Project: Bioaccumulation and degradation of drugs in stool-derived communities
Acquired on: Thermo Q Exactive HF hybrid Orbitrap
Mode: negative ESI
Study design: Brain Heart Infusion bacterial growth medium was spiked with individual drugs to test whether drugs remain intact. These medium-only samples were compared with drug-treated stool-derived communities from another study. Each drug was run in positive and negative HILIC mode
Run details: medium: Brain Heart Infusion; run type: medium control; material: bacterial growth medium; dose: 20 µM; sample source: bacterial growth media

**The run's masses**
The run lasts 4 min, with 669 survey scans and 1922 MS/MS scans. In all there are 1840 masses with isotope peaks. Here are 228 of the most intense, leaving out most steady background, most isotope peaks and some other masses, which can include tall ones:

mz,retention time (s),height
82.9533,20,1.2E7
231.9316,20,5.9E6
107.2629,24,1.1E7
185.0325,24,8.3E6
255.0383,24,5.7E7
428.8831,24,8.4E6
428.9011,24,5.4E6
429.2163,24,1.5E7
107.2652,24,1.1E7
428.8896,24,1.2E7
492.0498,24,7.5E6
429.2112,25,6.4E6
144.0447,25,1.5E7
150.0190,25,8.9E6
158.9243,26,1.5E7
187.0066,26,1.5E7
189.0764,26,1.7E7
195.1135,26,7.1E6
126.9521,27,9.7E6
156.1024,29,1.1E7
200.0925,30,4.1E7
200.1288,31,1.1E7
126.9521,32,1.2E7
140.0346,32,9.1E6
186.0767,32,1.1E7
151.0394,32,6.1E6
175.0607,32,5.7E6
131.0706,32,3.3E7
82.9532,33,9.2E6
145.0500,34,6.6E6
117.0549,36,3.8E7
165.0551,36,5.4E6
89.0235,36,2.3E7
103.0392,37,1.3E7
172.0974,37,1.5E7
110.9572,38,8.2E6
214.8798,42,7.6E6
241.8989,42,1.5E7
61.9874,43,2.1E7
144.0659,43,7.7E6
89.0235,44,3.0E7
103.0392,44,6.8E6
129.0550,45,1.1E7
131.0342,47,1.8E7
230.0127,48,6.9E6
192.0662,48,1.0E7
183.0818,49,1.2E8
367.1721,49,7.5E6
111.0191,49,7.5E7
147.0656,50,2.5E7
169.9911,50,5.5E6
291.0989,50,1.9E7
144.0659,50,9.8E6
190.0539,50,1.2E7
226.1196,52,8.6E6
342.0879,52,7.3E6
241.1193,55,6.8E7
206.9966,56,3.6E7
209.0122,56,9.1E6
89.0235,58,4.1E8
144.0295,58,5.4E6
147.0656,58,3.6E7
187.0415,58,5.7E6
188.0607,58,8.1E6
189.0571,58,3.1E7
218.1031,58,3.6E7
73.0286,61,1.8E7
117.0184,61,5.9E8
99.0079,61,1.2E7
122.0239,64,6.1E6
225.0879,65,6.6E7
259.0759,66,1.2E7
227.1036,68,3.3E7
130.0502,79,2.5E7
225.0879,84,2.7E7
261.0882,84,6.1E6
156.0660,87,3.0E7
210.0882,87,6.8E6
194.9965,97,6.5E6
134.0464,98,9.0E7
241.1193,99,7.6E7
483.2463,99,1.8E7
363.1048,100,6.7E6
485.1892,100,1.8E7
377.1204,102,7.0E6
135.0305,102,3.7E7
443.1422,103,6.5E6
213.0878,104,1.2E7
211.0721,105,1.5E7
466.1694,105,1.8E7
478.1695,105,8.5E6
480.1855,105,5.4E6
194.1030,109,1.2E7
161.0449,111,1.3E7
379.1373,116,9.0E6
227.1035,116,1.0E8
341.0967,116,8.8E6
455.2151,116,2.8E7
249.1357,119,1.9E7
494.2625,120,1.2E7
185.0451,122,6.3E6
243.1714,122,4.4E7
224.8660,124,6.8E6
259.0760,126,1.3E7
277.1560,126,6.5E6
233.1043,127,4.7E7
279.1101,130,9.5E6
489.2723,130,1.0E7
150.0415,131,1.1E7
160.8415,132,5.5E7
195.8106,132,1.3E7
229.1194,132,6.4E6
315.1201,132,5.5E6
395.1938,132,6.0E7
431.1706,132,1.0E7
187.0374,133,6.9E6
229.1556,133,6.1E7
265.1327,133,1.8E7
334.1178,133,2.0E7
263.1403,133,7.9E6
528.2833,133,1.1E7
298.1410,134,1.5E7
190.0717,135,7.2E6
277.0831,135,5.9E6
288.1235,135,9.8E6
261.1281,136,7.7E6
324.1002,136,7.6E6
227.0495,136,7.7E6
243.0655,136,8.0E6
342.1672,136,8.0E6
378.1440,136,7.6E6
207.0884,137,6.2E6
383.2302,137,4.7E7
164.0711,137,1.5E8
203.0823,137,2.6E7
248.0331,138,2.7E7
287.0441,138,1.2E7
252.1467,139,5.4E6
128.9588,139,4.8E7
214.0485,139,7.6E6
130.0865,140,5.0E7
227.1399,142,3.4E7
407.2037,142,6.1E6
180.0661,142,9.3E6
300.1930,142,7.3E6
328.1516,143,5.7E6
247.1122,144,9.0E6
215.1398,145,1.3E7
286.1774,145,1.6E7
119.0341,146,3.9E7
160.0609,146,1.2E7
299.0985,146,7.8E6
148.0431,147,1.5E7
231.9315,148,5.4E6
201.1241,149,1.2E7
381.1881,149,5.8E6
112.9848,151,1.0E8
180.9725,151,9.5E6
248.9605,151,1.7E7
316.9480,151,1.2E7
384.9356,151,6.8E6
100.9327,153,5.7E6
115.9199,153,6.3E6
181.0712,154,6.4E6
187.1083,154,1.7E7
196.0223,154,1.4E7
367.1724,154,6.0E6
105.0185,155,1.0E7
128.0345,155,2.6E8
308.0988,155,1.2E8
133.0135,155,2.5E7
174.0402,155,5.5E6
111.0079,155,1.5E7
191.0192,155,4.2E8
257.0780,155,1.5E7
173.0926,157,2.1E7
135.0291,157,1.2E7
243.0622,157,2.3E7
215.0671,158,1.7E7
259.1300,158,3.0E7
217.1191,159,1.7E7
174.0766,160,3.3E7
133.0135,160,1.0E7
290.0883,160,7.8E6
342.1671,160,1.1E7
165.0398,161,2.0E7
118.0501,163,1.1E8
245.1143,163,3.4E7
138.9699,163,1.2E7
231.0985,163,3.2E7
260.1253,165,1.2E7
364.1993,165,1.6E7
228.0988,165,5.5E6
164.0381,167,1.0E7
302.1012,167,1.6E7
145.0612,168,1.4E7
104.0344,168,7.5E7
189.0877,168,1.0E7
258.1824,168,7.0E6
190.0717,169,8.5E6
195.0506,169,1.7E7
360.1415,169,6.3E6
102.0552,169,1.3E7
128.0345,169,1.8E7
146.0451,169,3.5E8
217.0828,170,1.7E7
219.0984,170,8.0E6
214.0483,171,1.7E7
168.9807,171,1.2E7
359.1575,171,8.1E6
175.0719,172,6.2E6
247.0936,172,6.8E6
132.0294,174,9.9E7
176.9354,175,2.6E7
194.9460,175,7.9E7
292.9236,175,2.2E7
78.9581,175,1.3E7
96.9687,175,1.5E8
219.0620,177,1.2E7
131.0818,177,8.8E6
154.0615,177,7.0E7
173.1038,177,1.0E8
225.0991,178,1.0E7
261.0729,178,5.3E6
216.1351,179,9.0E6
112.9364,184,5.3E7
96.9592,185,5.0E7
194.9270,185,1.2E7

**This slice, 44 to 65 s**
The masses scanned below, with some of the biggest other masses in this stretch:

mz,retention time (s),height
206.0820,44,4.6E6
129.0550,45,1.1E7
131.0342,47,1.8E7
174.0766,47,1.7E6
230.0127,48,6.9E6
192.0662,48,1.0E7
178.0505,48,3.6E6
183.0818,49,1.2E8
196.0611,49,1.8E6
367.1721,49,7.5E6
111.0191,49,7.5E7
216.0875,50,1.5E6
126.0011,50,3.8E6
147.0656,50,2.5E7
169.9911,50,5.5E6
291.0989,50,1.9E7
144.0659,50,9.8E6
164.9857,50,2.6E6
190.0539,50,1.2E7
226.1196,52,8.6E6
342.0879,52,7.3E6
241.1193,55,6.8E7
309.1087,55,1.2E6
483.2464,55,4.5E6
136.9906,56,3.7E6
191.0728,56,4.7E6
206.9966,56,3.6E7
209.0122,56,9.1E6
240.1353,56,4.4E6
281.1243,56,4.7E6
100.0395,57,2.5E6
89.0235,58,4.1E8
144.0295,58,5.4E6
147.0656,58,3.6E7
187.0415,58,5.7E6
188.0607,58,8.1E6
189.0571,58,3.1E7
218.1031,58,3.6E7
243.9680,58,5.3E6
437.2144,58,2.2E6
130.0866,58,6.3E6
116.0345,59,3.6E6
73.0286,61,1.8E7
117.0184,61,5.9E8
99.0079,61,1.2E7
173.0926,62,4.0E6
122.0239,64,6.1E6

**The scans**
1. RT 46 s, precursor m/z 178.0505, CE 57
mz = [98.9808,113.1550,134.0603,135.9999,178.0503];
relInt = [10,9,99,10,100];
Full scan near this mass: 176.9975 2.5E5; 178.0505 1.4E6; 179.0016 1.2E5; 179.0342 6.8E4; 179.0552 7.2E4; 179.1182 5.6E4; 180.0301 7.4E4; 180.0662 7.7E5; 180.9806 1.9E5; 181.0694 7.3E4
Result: C9H8NO3-; most likely C9H9NO3 as [M-H]-. No structure assigned. Estimated probability 0.92.
Ranked candidates for C9H9NO3 [M-H]-: 36% 4-Acetamidobenzoic acid, CC(=O)Nc1ccc(C(=O)O)cc1; 5% Hippuric acid, O=C(O)CNC(=O)c1ccccc1; 59% something else
Peaks: 178.0503: precursor; 134.0603: C8H8NO- (CO2 lost)

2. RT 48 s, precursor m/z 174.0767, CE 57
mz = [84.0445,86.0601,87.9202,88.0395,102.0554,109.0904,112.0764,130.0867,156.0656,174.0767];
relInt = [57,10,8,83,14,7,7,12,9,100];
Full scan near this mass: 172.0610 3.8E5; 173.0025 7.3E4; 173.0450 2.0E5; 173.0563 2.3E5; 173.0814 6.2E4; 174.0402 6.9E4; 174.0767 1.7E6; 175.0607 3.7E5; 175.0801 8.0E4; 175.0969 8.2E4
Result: Ion formula C7H12NO4-; adduct and structure open. Estimated probability 1.00. Class: Carboxylic acids and derivatives.
Peaks: 174.0767: precursor; 156.0656: C7H10NO3- (H2O lost); 130.0867: C6H12NO2- (CO2 lost); 112.0764: C6H10NO- (CH2O3 lost); 102.0554: C4H8NO2- (C3H4O2 lost); 88.0395: C3H6NO2- (C4H6O2 lost); 86.0601: C4H8NO- (C3H4O3 lost); 84.0445: C4H6NO- (C3H6O3 lost)

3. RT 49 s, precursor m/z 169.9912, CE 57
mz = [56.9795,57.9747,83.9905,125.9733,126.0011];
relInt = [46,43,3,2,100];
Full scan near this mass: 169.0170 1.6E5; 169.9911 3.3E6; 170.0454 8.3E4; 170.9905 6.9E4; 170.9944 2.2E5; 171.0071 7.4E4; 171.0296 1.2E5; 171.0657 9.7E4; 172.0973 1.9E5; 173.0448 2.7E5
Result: C6H4NO3S-; most likely C6H5NO3S as [M-H]-. No structure assigned. Estimated probability 0.99.
Ranked candidates for C6H5NO3S [M-H]-: 23% 2-acetyl-1,3-thiazole-4-carboxylic acid, CC(=O)c1nc(C(=O)O)cs1; 4% 5-acetyl-1,3-thiazole-2-carboxylic acid, CC(=O)c1cnc(C(=O)O)s1; 3% 2-acetyl-1,3-thiazole-5-carboxylic acid, CC(=O)c1ncc(C(=O)O)s1; 70% something else
Peaks: 126.0011: C5H4NOS- (CO2 lost); 57.9747: CNS-; 56.9795: C2HS-

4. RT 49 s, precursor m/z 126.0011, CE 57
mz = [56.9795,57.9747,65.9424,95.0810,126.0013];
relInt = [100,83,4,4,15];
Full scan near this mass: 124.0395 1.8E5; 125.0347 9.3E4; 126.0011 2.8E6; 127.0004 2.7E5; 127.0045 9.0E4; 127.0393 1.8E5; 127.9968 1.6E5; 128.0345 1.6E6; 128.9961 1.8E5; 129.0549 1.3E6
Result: Comes out with scan 3, whose fragments include this mass, so it may be a piece formed before the scan. Going by this scan only: C5H4NOS-; most likely C5H5NOS as [M-H]-. No structure assigned. Estimated probability 0.83.
Peaks: 126.0013: precursor; 57.9747: CNS- (C4H4O lost); 56.9795: C2HS- (C3H3NO lost)

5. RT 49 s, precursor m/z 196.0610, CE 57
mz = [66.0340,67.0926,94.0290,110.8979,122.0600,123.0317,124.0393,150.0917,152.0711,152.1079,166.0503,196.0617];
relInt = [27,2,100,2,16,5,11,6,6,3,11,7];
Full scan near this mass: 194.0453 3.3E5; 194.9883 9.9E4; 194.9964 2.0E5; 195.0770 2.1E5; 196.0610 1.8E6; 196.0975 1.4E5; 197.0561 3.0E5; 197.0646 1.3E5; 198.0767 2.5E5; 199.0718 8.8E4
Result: C9H10NO4-; most likely C9H11NO4 as [M-H]-. No structure assigned. Estimated probability 0.96.
Ranked candidates for C9H11NO4 [M-H]-: 6% alapyridaine, CC(C(=O)[O-])[n+]1cc(O)ccc1CO; 3% 2-[2-formyl-5-(hydroxymethyl)pyrrol-1-yl]propanoic acid, CC(C(=O)O)n1c(C=O)ccc1CO (in silico); 3% CCn1cc(C(=O)O)c(=O)cc1CO (in silico); 88% something else
Peaks: 196.0617: precursor; 166.0503: C8H8NO3- (CH2O lost); 152.0711: C8H10NO2- (CO2 lost); 124.0393: C6H6NO2- (C3H4O2 lost); 122.0600: C7H8NO- (C2H2O3 lost); 94.0290: C5H4NO-; 66.0340: C4H4N-

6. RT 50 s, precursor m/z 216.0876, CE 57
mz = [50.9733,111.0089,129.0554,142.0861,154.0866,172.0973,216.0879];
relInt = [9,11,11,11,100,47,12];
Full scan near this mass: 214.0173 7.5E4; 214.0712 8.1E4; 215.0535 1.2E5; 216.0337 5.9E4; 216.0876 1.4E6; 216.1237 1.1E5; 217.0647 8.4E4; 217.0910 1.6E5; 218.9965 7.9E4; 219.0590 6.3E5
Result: C9H14NO5-; most likely C9H15NO5 as [M-H]-. No structure assigned. Estimated probability 0.96.
Peaks: 216.0879: precursor; 172.0973: C8H14NO3- (CO2 lost); 154.0866: C8H12NO2- (CH2O3 lost); 142.0861: C7H12NO2- (C2H2O3 lost); 129.0554: C6H9O3- (C3H5NO2 lost); 111.0089: C5H3O3-

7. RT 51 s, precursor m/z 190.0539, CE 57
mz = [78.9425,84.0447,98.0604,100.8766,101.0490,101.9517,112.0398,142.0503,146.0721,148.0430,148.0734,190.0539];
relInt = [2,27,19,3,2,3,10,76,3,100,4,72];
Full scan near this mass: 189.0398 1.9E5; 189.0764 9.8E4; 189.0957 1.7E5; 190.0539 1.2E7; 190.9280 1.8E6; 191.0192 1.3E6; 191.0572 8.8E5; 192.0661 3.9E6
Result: [M-H]- of N-acetyl-dl-methionine (C7H13NO3S); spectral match. CSCCC(N=C(C)O)C(=O)O A positional isomer or stereoisomer could give the same spectrum. Class: Carboxylic acids and derivatives.
Peaks: 190.0539: precursor; 148.0430: C5H10NO2S- (C2H2O lost); 142.0503: C6H8NO3- (CH4S lost); 112.0398: C5H6NO2- (C2H6OS lost); 98.0604: C5H8NO- (C2H4O2S lost); 84.0447: C4H6NO-

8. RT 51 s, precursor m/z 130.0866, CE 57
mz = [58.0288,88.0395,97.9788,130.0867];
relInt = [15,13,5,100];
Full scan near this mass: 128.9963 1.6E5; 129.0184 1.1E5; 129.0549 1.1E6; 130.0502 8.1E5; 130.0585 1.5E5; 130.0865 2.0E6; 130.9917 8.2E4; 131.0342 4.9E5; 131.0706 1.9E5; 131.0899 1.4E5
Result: Ion formula C6H12NO2-; adduct and structure open. Estimated probability 0.92.
Peaks: 130.0867: precursor; 88.0395: C3H6NO2- (C3H6 lost); 58.0288: C2H4NO- (C4H8O lost)

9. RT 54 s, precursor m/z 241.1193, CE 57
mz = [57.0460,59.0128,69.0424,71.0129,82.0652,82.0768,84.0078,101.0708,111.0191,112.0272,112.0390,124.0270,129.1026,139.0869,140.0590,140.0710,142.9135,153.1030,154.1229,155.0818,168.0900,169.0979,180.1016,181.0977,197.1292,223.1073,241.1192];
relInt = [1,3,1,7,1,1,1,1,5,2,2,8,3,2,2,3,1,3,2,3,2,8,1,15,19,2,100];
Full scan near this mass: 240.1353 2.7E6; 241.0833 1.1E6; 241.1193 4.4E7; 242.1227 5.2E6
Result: Ion formula C11H17N2O4-; adduct and structure open. Estimated probability 1.00.
Peaks: 241.1192: precursor; 223.1073: C11H15N2O3- (H2O lost); 197.1292: C10H17N2O2- (CO2 lost); 181.0977: C9H13N2O2- (C2H4O2 lost); 180.1016: C10H14NO2- (CH3NO2 lost); 169.0979: C8H13N2O2- (C3H4O2 lost); 155.0818: C7H11N2O2- (C4H6O2 lost); 154.1229: C9H16NO- (C2HNO3 lost); 153.1030: C8H13N2O- (C3H4O3 lost); 140.0710: C7H10NO2-; 139.0869: C7H11N2O-; 129.1026: C6H13N2O-; 112.0390: C5H6NO2-; 111.0191: C4H3N2O2-; 101.0708: C4H9N2O-; 84.0078: C3H2NO2-; 82.0652: C5H8N-; 71.0129: C3H3O2-; 59.0128: C2H3O2-; 57.0460: C2H5N2-

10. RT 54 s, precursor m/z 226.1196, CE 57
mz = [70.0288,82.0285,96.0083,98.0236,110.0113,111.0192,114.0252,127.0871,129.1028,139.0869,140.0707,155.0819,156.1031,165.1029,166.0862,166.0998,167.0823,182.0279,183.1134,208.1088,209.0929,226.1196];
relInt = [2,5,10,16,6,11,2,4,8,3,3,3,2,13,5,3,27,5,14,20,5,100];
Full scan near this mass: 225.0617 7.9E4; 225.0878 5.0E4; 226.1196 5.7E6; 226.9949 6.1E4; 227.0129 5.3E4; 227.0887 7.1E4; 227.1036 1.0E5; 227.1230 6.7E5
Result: Ion formula C10H16N3O3-; adduct and structure open. Estimated probability 0.99. Class: Carboxylic acids and derivatives.
Peaks: 226.1196: precursor; 209.0929: C10H13N2O3- (NH3 lost); 208.1088: C10H14N3O2- (H2O lost); 183.1134: C9H15N2O2- (HNCO lost); 167.0823: C8H11N2O2- (C2H5NO lost); 166.0862: C9H12NO2- (CH4N2O lost); 165.1029: C9H13N2O- (CH3NO2 lost); 156.1031: C8H14NO2- (C2H2N2O lost); 155.0819: C7H11N2O2- (C3H5NO lost); 140.0707: C7H10NO2- (C3H6N2O lost); 139.0869: C7H11N2O- (C3H5NO2 lost); 129.1028: C6H13N2O- (C4H3NO2 lost); 127.0871: C6H11N2O- (C4H5NO2 lost); 111.0192: C4H3N2O2-; 98.0236: C4H4NO2-; 96.0083: C4H2NO2-; 82.0285: C4H4NO-; 70.0288: C3H4NO-

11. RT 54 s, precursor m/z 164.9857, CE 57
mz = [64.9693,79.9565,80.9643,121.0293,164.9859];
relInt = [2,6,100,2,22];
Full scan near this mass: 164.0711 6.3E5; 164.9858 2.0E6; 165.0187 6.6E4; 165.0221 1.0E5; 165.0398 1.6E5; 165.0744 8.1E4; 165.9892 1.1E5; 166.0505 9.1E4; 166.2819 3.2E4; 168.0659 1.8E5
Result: C4H5O5S-; most likely C4H6O5S as [M-H]-. No structure assigned. Estimated probability 0.99.
Ranked candidates for C4H6O5S [M-H]-: 20% 5-oxooxolane-3-sulfonic acid, O=C1CC(S(=O)(=O)O)CO1; 10% 5-oxooxolane-2-sulfonic acid, O=C1CCC(S(=O)(=O)O)O1; 4% 2-oxooxolane-3-sulfonic acid, O=C1OCCC1S(=O)(=O)O; 66% something else
Peaks: 164.9859: precursor; 80.9643: HO3S- (C4H4O2 lost)

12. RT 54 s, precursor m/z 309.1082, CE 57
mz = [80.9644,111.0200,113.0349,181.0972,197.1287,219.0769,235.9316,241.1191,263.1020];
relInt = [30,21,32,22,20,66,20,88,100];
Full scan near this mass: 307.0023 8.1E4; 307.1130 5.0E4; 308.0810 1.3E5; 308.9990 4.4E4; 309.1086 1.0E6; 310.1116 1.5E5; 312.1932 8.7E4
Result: Ion formula C14H17N2O6-; adduct and structure open. Estimated probability 0.97.
Peaks: 263.1020: C13H15N2O4- (CH2O2 lost); 219.0769: C11H11N2O3- (C3H6O3 lost); 181.0972: C9H13N2O2-; 113.0349: C4H5N2O2-; 111.0200: C4H3N2O2-

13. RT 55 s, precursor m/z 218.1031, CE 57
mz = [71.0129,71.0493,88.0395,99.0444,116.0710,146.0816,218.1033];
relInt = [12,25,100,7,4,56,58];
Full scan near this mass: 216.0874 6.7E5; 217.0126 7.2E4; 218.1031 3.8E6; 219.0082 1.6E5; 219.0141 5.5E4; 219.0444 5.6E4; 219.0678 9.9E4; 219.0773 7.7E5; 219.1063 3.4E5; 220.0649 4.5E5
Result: [M-H]-, C9H17NO5, CC(C)(CO)C(O)C(=O)NCCC(=O)O, pantothenic acid [level 2]. Compound class: Organooxygen compounds.
Peaks: 218.1033: precursor; 146.0816: C6H12NO3- (piece *NC(=O)C(O)C(C)(C)CO); 116.0710: C5H10NO2-; 99.0444: C5H7O2-; 88.0395: C3H6NO2-; 71.0493: C4H7O- (piece *C(C)(C)CO); 71.0129: C3H3O2-

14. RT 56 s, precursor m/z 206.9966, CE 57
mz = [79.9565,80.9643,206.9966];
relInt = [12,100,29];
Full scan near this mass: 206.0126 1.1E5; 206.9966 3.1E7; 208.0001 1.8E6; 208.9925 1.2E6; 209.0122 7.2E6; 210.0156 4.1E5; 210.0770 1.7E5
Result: C6H7O6S-; most likely C6H8O6S as [M-H]-. No structure assigned. Estimated probability 0.99.
Ranked candidates for C6H8O6S [M-H]-: 31% hydroxy-[5-(hydroxymethyl)furan-2-yl]methanesulfonic acid, O=S(=O)(O)C(O)c1ccc(CO)o1; 5% 2-(2,5-dioxooxolan-3-yl)ethanesulfonic acid, O=C1CC(CCS(=O)(=O)O)C(=O)O1; 5% (4-methyl-2,5-dioxooxolan-3-yl)methanesulfonic acid, CC1C(=O)OC(=O)C1CS(=O)(=O)O; 3% 4.5-Dimethyl-3-hydroxy-2,5-dihydrofuran-2-one sulfate, CC1=C(OS(=O)(=O)O)C(=O)OC1C; 56% something else
Peaks: 206.9966: precursor; 80.9643: HO3S-

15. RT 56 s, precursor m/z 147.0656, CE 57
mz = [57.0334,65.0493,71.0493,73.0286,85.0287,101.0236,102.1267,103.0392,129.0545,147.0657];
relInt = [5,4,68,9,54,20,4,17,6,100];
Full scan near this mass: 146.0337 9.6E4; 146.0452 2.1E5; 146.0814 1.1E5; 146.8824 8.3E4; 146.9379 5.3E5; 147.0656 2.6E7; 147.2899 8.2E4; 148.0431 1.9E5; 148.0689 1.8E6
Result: Ion formula C6H11O4-; adduct and structure open. Estimated probability 1.00.
Peaks: 147.0657: precursor; 129.0545: C6H9O3- (H2O lost); 103.0392: C4H7O3- (C2H4O lost); 101.0236: C4H5O3- (C2H6O lost); 85.0287: C4H5O2- (C2H6O2 lost); 73.0286: C3H5O2- (C3H6O2 lost); 71.0493: C4H7O- (C2H4O3 lost); 57.0334: C3H5O- (C3H6O3 lost)

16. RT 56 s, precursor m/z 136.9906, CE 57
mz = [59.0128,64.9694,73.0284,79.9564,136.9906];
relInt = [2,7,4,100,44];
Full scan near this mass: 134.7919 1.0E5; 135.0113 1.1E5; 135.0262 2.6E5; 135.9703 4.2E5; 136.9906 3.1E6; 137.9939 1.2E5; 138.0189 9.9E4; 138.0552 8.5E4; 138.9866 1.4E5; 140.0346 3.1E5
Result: C3H5O4S-; most likely C3H6O4S as [M-H]-. No structure assigned. Estimated probability 0.99.
Ranked candidates for C3H6O4S [M-H]-: 12% 2-oxopropane-1-sulfonic acid, CC(=O)CS(=O)(=O)O; 4% oxiran-2-ylmethanesulfonic acid, O=S(=O)(O)CC1CO1; 84% something else
Peaks: 136.9906: precursor; 73.0284: C3H5O2- (O2S lost); 64.9694: HO2S- (C3H4O2 lost)

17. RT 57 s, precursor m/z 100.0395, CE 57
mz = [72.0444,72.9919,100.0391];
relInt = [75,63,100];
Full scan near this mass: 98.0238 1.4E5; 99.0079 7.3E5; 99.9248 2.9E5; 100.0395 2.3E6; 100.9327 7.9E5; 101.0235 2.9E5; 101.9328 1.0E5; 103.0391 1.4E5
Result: Ion formula C4H6NO2-; adduct and structure open. May be an in-source fragment. Estimated probability 0.93.
Peaks: 100.0391: precursor; 72.0444: C3H6NO- (CO lost)

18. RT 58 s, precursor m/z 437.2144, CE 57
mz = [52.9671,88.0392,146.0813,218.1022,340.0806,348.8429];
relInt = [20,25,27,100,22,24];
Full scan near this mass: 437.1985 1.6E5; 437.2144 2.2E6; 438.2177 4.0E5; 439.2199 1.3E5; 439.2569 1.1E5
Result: Comes out with scan 13, and together they fit one molecule, C9H17NO5, as [M-H]- there and [2M-H]- here. That would make the ion C18H33N2O10-.
Peaks: 218.1022: C9H16NO5-; 146.0813: C6H12NO3-; 88.0392: C3H6NO2-

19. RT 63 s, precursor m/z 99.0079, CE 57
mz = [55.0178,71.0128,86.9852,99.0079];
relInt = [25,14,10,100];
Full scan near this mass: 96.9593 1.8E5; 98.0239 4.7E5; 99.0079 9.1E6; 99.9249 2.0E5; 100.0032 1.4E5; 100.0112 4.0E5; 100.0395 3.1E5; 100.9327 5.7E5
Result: C4H3O3-; most likely C4H4O3 as [M-H]-. No structure assigned. Estimated probability 0.92.
Ranked candidates for C4H4O3 [M-H]-: 41% Succinic anhydride, O=C1CCC(=O)O1; 7% 4-oxooxetane-2-carbaldehyde, O=CC1CC(=O)O1; 52% something else
Peaks: 99.0079: precursor; 71.0128: C3H3O2- (CO lost); 55.0178: C3H3O- (CO2 lost)

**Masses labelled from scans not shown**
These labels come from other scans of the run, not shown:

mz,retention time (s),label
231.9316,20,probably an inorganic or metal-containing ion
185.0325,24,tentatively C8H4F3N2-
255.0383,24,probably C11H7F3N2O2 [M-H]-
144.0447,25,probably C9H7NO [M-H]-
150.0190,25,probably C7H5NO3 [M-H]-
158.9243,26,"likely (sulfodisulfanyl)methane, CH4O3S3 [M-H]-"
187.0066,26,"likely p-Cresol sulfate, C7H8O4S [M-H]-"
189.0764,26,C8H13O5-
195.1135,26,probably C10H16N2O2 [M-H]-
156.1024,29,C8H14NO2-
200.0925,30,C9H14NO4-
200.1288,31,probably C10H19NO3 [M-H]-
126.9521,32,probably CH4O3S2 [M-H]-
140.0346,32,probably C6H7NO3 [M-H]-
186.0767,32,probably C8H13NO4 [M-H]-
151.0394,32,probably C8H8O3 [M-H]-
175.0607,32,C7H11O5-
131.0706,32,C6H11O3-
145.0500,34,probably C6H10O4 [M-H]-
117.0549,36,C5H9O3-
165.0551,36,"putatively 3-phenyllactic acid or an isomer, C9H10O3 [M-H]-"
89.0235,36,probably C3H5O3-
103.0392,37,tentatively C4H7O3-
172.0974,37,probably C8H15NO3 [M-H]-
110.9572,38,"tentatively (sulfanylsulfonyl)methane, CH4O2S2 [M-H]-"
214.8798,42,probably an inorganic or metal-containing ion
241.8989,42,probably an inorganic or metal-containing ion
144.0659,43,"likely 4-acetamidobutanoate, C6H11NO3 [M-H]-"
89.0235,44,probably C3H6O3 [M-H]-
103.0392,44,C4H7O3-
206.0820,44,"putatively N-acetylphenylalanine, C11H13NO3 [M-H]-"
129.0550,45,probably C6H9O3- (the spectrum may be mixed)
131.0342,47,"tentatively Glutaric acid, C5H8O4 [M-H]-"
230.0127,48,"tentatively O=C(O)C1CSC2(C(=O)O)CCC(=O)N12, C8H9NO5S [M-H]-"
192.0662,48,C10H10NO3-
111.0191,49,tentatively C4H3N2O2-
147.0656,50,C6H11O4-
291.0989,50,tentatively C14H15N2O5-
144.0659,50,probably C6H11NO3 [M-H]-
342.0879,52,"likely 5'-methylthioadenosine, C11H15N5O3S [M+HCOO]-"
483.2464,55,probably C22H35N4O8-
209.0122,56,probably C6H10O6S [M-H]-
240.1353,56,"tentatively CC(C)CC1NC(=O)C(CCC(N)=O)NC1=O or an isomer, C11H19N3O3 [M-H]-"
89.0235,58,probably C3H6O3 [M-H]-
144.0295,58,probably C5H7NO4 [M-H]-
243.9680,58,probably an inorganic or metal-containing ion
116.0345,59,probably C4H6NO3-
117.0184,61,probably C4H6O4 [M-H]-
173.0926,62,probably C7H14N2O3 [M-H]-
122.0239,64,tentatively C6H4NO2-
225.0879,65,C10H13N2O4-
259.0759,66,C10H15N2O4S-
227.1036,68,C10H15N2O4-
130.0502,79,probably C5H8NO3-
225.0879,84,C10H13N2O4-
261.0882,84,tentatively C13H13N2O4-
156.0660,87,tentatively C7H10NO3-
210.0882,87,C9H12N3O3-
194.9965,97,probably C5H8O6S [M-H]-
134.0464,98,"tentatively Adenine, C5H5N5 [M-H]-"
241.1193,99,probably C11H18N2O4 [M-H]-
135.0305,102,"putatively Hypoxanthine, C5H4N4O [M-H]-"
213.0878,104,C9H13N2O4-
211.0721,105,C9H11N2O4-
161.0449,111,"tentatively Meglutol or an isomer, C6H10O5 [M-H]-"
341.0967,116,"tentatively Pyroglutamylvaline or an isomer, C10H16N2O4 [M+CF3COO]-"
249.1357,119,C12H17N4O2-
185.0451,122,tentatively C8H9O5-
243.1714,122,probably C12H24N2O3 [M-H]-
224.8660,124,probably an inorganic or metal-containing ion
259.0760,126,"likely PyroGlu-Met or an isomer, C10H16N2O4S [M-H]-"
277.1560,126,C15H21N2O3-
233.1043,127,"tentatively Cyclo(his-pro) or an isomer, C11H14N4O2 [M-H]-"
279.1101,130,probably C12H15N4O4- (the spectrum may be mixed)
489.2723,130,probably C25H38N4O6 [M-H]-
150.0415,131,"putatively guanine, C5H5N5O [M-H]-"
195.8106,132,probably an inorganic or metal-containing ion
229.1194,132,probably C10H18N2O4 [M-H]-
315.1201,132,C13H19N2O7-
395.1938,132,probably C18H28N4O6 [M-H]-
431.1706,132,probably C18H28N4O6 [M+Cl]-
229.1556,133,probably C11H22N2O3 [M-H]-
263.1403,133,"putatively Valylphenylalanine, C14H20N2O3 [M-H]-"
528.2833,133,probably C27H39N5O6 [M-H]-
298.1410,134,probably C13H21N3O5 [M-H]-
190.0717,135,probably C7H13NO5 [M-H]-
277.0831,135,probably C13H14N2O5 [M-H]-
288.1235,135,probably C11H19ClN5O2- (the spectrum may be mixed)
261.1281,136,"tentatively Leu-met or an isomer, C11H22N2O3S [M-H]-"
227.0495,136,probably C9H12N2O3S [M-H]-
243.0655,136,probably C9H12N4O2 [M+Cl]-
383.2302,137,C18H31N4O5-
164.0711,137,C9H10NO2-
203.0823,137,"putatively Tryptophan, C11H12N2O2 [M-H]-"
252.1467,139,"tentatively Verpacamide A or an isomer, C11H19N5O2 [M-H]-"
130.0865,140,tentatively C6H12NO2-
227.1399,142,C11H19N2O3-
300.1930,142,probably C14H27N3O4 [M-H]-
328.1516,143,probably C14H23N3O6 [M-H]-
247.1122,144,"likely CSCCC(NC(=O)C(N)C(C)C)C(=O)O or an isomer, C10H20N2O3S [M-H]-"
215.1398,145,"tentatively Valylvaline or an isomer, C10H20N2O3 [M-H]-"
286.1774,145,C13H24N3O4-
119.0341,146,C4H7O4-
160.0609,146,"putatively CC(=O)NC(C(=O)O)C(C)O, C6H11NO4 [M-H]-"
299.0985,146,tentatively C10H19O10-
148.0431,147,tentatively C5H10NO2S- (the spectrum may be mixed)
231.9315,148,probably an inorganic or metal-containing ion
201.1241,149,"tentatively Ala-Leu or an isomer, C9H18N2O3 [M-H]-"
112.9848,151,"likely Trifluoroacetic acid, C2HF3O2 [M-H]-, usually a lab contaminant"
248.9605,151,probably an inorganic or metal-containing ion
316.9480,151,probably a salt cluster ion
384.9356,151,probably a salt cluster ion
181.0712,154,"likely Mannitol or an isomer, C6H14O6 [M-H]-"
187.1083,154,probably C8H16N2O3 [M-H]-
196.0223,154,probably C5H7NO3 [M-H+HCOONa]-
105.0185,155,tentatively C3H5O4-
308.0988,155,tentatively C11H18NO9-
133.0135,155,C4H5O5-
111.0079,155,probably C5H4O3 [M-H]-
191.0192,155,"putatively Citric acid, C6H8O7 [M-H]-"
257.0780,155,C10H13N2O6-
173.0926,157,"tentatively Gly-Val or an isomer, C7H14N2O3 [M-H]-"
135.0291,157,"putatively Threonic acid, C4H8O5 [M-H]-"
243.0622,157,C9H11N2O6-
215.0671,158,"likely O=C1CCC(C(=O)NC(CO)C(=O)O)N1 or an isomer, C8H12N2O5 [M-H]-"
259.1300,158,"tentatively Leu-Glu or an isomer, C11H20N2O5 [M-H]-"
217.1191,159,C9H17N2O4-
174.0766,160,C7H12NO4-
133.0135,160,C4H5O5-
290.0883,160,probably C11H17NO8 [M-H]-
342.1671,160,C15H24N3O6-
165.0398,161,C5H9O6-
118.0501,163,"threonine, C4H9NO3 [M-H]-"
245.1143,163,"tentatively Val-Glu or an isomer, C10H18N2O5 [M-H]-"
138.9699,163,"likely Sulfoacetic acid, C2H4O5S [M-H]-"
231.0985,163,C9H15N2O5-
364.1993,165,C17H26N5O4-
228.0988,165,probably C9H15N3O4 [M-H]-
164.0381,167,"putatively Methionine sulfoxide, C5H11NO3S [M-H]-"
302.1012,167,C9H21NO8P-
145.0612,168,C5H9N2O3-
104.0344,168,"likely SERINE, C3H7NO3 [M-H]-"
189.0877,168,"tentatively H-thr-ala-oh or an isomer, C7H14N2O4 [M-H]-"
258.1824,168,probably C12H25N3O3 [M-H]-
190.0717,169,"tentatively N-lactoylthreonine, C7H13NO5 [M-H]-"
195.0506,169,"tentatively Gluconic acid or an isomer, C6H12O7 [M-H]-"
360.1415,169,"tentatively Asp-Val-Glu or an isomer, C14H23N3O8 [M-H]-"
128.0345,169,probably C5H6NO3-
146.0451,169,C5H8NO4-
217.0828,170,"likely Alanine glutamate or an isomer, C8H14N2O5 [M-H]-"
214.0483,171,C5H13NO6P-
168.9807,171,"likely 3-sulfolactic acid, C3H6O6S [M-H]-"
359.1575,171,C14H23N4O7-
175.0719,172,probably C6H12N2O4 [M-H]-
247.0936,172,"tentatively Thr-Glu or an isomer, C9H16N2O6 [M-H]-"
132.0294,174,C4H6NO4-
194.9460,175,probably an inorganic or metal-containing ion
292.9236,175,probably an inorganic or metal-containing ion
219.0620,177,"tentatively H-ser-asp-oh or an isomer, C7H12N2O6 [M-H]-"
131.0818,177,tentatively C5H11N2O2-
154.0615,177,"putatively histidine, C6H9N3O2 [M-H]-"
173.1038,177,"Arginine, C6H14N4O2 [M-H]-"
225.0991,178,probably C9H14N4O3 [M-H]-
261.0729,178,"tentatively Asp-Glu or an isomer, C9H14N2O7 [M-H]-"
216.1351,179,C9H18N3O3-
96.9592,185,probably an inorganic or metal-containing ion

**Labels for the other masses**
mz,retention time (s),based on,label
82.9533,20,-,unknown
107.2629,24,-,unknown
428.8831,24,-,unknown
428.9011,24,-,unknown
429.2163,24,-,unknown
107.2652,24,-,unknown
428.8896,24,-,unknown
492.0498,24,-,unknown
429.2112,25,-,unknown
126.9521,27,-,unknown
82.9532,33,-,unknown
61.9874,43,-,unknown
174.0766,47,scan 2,C7H12NO4-
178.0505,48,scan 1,probably C9H9NO3 [M-H]-
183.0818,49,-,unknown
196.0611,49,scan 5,probably C9H11NO4 [M-H]-
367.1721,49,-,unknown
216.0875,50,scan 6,probably C9H15NO5 [M-H]-
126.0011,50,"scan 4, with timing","C5H4NOS-, probably an in-source fragment of the molecule that gives 169.9911 (C6H5NO3S)"
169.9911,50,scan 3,probably C6H5NO3S [M-H]-
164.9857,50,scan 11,probably C4H6O5S [M-H]-
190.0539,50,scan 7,"putatively N-acetyl-dl-methionine, C7H13NO3S [M-H]-"
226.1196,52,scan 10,C10H16N3O3-
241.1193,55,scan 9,C11H17N2O4-
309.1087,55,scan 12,C14H17N2O6-
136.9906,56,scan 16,probably C3H6O4S [M-H]-
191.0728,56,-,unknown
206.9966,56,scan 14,probably C6H8O6S [M-H]-
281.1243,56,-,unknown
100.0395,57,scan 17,probably C4H6NO2-
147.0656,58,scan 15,C6H11O4-
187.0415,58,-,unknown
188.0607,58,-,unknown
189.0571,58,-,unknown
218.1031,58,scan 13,"putatively pantothenic acid, C9H17NO5 [M-H]-"
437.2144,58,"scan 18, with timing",probably [2M-H]- of the molecule that gives 218.1031 (putatively pantothenic acid)
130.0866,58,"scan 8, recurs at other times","C6H12NO2- (perhaps background, or a peak's tail)"
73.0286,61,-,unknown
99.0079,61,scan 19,probably C4H4O3 [M-H]-
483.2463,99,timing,probably [2M-H]- of the molecule that gives 241.1193 (C11H18N2O4)
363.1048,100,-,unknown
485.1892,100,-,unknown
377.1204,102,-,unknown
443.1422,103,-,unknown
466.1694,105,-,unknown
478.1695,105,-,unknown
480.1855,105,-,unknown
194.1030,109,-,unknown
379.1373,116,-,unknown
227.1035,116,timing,probably [M-H]- of the molecule that gives 341.0967 (tentatively Pyroglutamylvaline or an isomer)
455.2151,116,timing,probably [2M-H]- of the molecule that gives 341.0967 (tentatively Pyroglutamylvaline or an isomer)
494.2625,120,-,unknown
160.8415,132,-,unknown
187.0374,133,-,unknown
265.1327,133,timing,probably [M+Cl]- of the molecule that gives 229.1556 (C11H22N2O3)
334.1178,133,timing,probably [M+Cl]- of the molecule that gives 298.1410 (C13H21N3O5)
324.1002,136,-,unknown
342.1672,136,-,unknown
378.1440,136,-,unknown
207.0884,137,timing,probably [M-H]- of the molecule that gives 243.0655 (C9H12N4O2)
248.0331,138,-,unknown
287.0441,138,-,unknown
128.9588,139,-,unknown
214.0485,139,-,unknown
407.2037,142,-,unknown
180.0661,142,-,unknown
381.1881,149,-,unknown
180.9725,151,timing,"probably [M-H+HCOONa]- of the molecule that gives 112.9848 (likely Trifluoroacetic acid), usually a lab contaminant"
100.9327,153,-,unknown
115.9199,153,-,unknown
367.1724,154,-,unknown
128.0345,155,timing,probably [M-H]- of the molecule that gives 196.0223 (C5H7NO3)
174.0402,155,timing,probably [M+HCOO]- of the molecule that gives 196.0223 (C5H7NO3)
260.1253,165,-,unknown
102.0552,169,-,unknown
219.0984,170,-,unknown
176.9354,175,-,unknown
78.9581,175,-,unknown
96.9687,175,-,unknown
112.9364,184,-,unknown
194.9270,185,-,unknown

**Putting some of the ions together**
- At 50 s, 2 masses probably come from one molecule, C6H5NO3S: 169.9911 [M-H]- and 126.0011 fragment.
- At 58 s, 2 masses probably come from one molecule, putatively pantothenic acid (C9H17NO5): 218.1031 [M-H]- and 437.2144 [2M-H]-.
- At 99 s, 2 masses probably come from one molecule, C11H18N2O4: 241.1193 [M-H]- and 483.2463 [2M-H]-.
- At 116 s, 3 masses probably come from one molecule, tentatively Pyroglutamylvaline or an isomer (C10H16N2O4): 341.0967 [M+CF3COO]-, 227.1035 [M-H]- and 455.2151 [2M-H]-.
- At 133 s, 2 masses probably come from one molecule, C11H22N2O3: 229.1556 [M-H]- and 265.1327 [M+Cl]-.
- At 134 s, 2 masses probably come from one molecule, C13H21N3O5: 298.1410 [M-H]- and 334.1178 [M+Cl]-.
- At 136 s, 2 masses probably come from one molecule, C9H12N4O2: 243.0655 [M+Cl]- and 207.0884 [M-H]-.
- At 151 s, 2 masses probably come from one molecule, likely Trifluoroacetic acid (C2HF3O2), usually a lab contaminant: 112.9848 [M-H]- and 180.9725 [M-H+HCOONa]-.
- At 154 s, 3 masses probably come from one molecule, C5H7NO3: 196.0223 [M-H+HCOONa]-, 128.0345 [M-H]- and 174.0402 [M+HCOO]-.